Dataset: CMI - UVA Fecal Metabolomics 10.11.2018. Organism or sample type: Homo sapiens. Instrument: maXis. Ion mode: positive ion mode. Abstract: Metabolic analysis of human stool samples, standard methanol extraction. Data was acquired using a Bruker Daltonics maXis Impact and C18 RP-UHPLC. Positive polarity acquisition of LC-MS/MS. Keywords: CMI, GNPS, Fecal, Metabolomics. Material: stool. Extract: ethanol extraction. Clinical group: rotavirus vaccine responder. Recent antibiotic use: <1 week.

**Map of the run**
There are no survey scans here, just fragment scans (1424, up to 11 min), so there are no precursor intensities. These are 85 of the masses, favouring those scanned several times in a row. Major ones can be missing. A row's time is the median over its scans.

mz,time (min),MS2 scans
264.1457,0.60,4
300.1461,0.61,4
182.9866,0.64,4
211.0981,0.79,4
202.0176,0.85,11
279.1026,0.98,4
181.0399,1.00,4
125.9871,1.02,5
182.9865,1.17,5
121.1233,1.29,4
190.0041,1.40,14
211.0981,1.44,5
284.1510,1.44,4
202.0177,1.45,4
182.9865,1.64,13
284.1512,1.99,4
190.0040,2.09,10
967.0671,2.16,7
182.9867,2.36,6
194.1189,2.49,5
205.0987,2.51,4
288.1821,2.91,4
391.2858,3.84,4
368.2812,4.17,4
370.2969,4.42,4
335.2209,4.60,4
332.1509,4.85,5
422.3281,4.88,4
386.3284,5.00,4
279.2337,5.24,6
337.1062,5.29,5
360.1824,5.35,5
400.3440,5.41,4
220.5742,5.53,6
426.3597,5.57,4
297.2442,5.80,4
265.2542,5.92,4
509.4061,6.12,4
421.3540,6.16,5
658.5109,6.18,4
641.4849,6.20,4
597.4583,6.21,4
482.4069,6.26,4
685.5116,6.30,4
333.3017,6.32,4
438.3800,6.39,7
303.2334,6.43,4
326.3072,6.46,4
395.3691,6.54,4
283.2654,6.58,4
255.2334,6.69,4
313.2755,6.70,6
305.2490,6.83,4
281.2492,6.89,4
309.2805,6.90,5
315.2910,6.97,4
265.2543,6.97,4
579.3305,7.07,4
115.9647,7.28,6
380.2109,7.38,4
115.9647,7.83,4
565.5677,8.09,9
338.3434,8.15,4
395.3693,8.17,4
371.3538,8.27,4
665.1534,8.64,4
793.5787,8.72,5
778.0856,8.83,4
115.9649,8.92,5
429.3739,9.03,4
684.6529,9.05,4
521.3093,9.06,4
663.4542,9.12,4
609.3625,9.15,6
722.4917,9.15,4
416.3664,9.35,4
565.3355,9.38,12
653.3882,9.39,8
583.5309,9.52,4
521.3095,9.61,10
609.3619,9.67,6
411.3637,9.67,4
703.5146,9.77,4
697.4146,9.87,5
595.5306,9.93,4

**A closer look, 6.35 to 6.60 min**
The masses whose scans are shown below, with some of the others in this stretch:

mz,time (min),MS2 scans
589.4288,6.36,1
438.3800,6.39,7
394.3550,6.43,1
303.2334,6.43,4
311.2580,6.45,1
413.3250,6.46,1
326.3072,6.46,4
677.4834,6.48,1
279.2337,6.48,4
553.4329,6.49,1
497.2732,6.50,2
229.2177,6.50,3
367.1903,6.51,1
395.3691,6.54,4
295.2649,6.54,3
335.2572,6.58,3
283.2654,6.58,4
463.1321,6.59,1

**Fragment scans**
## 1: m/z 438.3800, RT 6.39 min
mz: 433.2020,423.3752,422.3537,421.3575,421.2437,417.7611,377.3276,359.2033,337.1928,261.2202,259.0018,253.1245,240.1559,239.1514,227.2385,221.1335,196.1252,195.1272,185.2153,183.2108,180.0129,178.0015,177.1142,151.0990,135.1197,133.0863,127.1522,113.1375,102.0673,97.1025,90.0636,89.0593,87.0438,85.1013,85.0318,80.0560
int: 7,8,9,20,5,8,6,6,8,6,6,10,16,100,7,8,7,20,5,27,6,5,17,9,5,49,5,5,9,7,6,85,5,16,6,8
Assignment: Best ion formula, uncertain: C23H52NO6+. Estimated probability 0.56.
Structure candidates for C23H48O6 [M+NH4]+, most likely first: 2-[2-[2-[2-(2-tridecoxyethoxy)ethoxy]ethoxy]ethoxy]ethanol, CCCCCCCCCCCCCOCCOCCOCCOCCOCCO 0.10; something else 0.90
Peak assignments: m/z 421.3575 C23H49O6+; m/z 377.3276 C21H45O5+; m/z 239.1514 C10H23O6+; m/z 227.2385 C15H31O+; m/z 183.2108 C13H27+; m/z 97.1025 C7H13+; m/z 87.0438 C4H7O2+; m/z 85.1013 C6H13+

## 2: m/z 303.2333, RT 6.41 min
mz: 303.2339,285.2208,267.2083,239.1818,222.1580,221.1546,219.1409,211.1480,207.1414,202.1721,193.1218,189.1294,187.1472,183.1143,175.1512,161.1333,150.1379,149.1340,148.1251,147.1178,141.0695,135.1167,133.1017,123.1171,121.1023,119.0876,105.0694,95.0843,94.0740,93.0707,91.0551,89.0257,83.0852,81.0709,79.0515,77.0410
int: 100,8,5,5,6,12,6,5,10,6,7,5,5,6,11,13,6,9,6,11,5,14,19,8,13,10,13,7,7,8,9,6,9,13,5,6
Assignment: The ion is C20H31O2+. Estimated probability 1.00.
Peak assignments: m/z 303.2339 precursor; m/z 239.1818 C18H23+; m/z 221.1546 C14H21O2+; m/z 219.1409 C14H19O2+; m/z 202.1721 C15H22+•; m/z 189.1294 C13H17O+; m/z 161.1333 C12H17+; m/z 149.1340 C11H17+; m/z 148.1251 C11H16+•; m/z 147.1178 C11H15+; m/z 135.1167 C10H15+; m/z 133.1017 C10H13+; m/z 123.1171 C9H15+; m/z 121.1023 C9H13+; m/z 93.0707 C7H9+; m/z 91.0551 C7H7+; m/z 83.0852 C6H11+; m/z 81.0709 C6H9+

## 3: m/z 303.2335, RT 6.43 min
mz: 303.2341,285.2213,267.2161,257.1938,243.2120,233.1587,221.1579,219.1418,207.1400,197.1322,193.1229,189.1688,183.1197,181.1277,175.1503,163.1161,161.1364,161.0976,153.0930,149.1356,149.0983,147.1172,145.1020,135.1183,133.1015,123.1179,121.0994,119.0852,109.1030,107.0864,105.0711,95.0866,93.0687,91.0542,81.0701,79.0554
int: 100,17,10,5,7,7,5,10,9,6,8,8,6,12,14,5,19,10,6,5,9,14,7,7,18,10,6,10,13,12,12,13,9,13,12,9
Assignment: The ion is C20H31O2+. Estimated probability 1.00.
Peak assignments: m/z 303.2341 precursor; m/z 285.2213 C20H29O+; m/z 243.2120 C18H27+; m/z 207.1400 C13H19O2+; m/z 193.1229 C12H17O2+; m/z 175.1503 C13H19+; m/z 161.0976 C11H13O+; m/z 153.0930 C9H13O2+; m/z 147.1172 C11H15+; m/z 145.1020 C11H13+; m/z 135.1183 C10H15+; m/z 133.1015 C10H13+; m/z 123.1179 C9H15+; m/z 119.0852 C9H11+; m/z 109.1030 C8H13+; m/z 107.0864 C8H11+; m/z 105.0711 C8H9+; m/z 95.0866 C7H11+; m/z 91.0542 C7H7+; m/z 81.0701 C6H9+; m/z 79.0554 C6H7+

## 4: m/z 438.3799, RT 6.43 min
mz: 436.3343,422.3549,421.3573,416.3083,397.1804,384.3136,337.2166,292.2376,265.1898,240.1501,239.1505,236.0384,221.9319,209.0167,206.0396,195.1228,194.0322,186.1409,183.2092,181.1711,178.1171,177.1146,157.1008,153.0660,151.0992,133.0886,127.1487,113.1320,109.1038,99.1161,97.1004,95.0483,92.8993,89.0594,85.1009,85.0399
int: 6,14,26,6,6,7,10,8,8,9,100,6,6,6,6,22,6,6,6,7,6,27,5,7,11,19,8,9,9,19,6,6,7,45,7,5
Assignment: Ion C23H52NO6+, likely [M+NH4]+ of C23H48O6; structure open. A better scan would help confirm this. Estimated probability 0.74.
Structure candidates for C23H48O6 [M+NH4]+, most likely first: 2-[2-[2-[2-(2-tridecoxyethoxy)ethoxy]ethoxy]ethoxy]ethanol, CCCCCCCCCCCCCOCCOCCOCCOCCOCCO 0.31; something else 0.69
Peak assignments: m/z 421.3573 C23H49O6+; m/z 239.1505 C10H23O6+; m/z 195.1228 C8H19O5+; m/z 151.0992 C9H13NO+•; m/z 127.1487 C9H19+; m/z 85.1009 C6H13+

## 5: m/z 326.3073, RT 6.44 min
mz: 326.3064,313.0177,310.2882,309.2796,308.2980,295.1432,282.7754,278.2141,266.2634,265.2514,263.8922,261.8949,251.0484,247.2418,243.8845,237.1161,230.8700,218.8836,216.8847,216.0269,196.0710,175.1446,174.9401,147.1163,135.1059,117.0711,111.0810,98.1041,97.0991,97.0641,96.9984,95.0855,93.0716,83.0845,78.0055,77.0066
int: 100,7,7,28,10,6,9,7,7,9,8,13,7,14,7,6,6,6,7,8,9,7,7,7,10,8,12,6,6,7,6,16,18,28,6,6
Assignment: The ion is C20H40NO2+.

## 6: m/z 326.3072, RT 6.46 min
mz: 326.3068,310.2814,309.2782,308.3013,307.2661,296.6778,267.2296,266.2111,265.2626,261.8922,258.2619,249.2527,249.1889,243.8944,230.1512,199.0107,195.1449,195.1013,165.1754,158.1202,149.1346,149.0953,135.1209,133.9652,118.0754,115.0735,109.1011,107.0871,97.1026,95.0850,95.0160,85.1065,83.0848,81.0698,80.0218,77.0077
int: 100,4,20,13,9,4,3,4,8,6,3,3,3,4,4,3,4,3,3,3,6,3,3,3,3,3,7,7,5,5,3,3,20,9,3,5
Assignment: The ion is C20H40NO2+.

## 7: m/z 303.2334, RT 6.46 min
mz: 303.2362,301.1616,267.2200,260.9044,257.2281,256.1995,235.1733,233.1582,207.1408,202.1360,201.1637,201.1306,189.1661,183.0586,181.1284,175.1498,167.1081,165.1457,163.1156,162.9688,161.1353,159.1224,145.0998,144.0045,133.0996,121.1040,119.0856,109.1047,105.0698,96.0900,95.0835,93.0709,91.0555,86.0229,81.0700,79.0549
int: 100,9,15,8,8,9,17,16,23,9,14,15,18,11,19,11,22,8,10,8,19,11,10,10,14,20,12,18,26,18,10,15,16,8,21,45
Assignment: The ion is C20H31O2+.

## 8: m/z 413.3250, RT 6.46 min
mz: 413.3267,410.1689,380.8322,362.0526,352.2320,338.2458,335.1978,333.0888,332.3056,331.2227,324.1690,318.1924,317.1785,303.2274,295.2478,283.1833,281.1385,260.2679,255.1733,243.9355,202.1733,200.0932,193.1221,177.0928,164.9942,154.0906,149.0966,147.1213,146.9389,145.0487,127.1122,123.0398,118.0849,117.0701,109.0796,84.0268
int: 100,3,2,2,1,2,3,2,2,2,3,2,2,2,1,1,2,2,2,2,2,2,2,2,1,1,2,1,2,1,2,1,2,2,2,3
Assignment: Best ion formula, uncertain: C22H46NaO5+. Another ion of the same compound would help confirm this.

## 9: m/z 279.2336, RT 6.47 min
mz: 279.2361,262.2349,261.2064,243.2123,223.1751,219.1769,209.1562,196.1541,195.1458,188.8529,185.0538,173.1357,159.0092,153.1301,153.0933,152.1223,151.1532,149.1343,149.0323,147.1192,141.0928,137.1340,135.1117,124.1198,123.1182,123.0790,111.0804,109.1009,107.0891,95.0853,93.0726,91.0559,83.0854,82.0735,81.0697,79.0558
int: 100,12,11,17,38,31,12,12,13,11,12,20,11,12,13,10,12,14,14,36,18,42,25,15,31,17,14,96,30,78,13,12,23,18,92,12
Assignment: Precursor loses 2 H2O to 243.2123. Formula candidates: C18H31O2+ 0.53. Assuming C18H31O2+: peaks explained: 243.2123 C18H27+, 219.1769 C15H23O+, 209.1562 C13H21O2+, 149.1343 C11H17+, 141.0928 C8H13O2+, 137.1340 C10H17+, 123.1182 C9H15+, 111.0804 C7H11O+, 109.1009 C8H13+, 95.0853 C7H11+, 91.0559 C7H7+, 83.0854 C6H11+, 81.0697 C6H9+, 79.0558 C6H7+.

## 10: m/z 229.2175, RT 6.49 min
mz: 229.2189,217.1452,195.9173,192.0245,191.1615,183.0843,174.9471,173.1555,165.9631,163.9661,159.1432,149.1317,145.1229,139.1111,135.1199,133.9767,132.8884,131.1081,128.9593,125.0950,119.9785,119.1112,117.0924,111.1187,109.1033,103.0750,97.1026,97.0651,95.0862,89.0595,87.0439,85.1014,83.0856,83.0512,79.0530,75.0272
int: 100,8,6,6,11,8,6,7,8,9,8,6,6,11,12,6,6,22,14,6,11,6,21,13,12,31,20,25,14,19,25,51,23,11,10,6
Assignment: The ion is C14H29O2+. Estimated probability 1.00. Likely class: Fatty Acyls.
Peak assignments: m/z 229.2189 precursor; m/z 173.1555 C10H21O2+; m/z 145.1229 C8H17O2+; m/z 131.1081 C7H15O2+; m/z 117.0924 C6H13O2+; m/z 111.1187 C8H15+; m/z 103.0750 C5H11O2+; m/z 97.1026 C7H13+; m/z 97.0651 C6H9O+; m/z 95.0862 C7H11+; m/z 87.0439 C4H7O2+; m/z 85.1014 C6H13+; m/z 83.0856 C6H11+

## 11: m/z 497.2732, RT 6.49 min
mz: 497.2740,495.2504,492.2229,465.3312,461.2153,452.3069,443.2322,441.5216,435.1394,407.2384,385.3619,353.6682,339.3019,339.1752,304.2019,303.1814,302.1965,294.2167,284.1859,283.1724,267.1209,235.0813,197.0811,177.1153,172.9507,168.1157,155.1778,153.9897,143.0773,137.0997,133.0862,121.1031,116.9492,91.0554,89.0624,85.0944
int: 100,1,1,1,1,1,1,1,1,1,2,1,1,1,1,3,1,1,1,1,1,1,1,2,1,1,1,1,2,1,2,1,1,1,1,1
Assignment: Best ion formula, uncertain: C24H42NaO9+. Another ion of the same compound would help confirm this.

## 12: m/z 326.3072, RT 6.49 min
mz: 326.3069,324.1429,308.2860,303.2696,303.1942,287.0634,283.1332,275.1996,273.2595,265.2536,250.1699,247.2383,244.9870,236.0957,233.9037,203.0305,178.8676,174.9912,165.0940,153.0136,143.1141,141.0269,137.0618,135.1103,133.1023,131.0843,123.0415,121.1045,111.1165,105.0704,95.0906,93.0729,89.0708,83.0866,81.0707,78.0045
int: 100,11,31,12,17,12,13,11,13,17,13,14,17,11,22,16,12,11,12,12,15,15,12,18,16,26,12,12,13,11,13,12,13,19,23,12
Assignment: Best ion formula, uncertain: C20H40NO2+. Some main peaks are unassigned, so the spectrum may be mixed.

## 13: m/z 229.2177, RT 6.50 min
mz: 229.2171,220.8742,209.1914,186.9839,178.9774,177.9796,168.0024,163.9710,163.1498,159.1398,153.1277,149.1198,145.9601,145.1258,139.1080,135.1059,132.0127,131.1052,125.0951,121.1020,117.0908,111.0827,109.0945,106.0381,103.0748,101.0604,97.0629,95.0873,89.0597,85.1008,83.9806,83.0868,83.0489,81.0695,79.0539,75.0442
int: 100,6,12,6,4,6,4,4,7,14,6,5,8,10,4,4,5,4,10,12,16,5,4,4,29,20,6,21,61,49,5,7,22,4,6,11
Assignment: Ion C14H29O2+, likely [M+H]+ of C14H28O2; structure open. Estimated probability 0.94. Likely class: Fatty Acyls.
Peak assignments: m/z 229.2171 precursor; m/z 163.1498 C12H19+; m/z 159.1398 C9H19O2+; m/z 121.1020 C9H13+; m/z 117.0908 C6H13O2+; m/z 101.0604 C5H9O2+; m/z 95.0873 C7H11+; m/z 85.1008 C6H13+; m/z 83.0868 C6H11+; m/z 83.0489 C5H7O+; m/z 81.0695 C6H9+; m/z 79.0539 C6H7+; m/z 75.0442 C3H7O2+

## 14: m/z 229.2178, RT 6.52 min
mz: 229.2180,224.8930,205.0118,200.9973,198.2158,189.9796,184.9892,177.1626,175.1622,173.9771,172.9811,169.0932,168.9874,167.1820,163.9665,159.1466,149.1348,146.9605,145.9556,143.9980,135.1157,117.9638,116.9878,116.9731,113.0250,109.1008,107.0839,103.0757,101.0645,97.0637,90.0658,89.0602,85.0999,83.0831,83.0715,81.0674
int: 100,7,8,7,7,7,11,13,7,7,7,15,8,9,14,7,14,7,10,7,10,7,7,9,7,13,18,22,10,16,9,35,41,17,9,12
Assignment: The ion is C14H29O2+.

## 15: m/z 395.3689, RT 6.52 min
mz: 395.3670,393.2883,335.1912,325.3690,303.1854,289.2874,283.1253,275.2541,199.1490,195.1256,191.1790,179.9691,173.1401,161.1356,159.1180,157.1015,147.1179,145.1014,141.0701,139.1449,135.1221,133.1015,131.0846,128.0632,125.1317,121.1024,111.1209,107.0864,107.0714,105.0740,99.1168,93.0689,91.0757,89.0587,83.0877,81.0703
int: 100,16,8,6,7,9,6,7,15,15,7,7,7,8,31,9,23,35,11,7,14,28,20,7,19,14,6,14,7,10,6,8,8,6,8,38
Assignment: Best ion formula, uncertain: C29H47+.

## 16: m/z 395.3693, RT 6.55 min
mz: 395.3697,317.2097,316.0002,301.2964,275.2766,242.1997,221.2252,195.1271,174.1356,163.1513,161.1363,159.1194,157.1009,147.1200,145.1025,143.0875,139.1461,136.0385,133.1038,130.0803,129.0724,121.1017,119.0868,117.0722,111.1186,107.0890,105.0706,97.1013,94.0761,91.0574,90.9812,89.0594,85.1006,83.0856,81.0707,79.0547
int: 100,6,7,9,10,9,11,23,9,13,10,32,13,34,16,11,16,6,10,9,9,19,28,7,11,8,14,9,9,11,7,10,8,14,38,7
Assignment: Best ion formula, uncertain: C29H47+.

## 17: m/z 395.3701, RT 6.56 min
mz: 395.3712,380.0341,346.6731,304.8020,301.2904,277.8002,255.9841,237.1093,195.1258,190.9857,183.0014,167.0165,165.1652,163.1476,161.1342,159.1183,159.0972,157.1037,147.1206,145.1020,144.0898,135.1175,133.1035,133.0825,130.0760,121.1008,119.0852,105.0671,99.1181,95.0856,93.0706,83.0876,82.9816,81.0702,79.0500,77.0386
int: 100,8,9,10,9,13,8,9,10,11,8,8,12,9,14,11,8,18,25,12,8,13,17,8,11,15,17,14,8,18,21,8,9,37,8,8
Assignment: The ion is C29H47+. A better scan would help confirm this.

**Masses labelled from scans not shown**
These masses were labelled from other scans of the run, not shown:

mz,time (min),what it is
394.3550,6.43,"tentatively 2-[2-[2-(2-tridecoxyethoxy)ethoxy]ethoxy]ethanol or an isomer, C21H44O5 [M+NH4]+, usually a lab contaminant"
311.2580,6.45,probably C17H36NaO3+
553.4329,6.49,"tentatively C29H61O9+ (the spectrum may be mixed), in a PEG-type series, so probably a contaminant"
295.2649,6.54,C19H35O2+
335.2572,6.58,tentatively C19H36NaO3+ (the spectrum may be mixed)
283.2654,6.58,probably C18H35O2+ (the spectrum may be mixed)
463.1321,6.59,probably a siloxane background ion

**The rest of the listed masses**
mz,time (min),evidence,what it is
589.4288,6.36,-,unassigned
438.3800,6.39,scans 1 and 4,"probably C23H48O6 [M+NH4]+, in a PEG-type series, so probably a contaminant"
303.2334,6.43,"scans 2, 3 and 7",C20H31O2+
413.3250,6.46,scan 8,tentatively C22H46NaO5+
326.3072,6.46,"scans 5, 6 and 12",probably C20H40NO2+
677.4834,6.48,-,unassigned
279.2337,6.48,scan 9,unassigned
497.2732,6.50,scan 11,tentatively C24H42NaO9+
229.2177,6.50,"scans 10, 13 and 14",probably C14H28O2 [M+H]+
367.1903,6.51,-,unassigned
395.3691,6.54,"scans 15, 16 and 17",tentatively C29H47+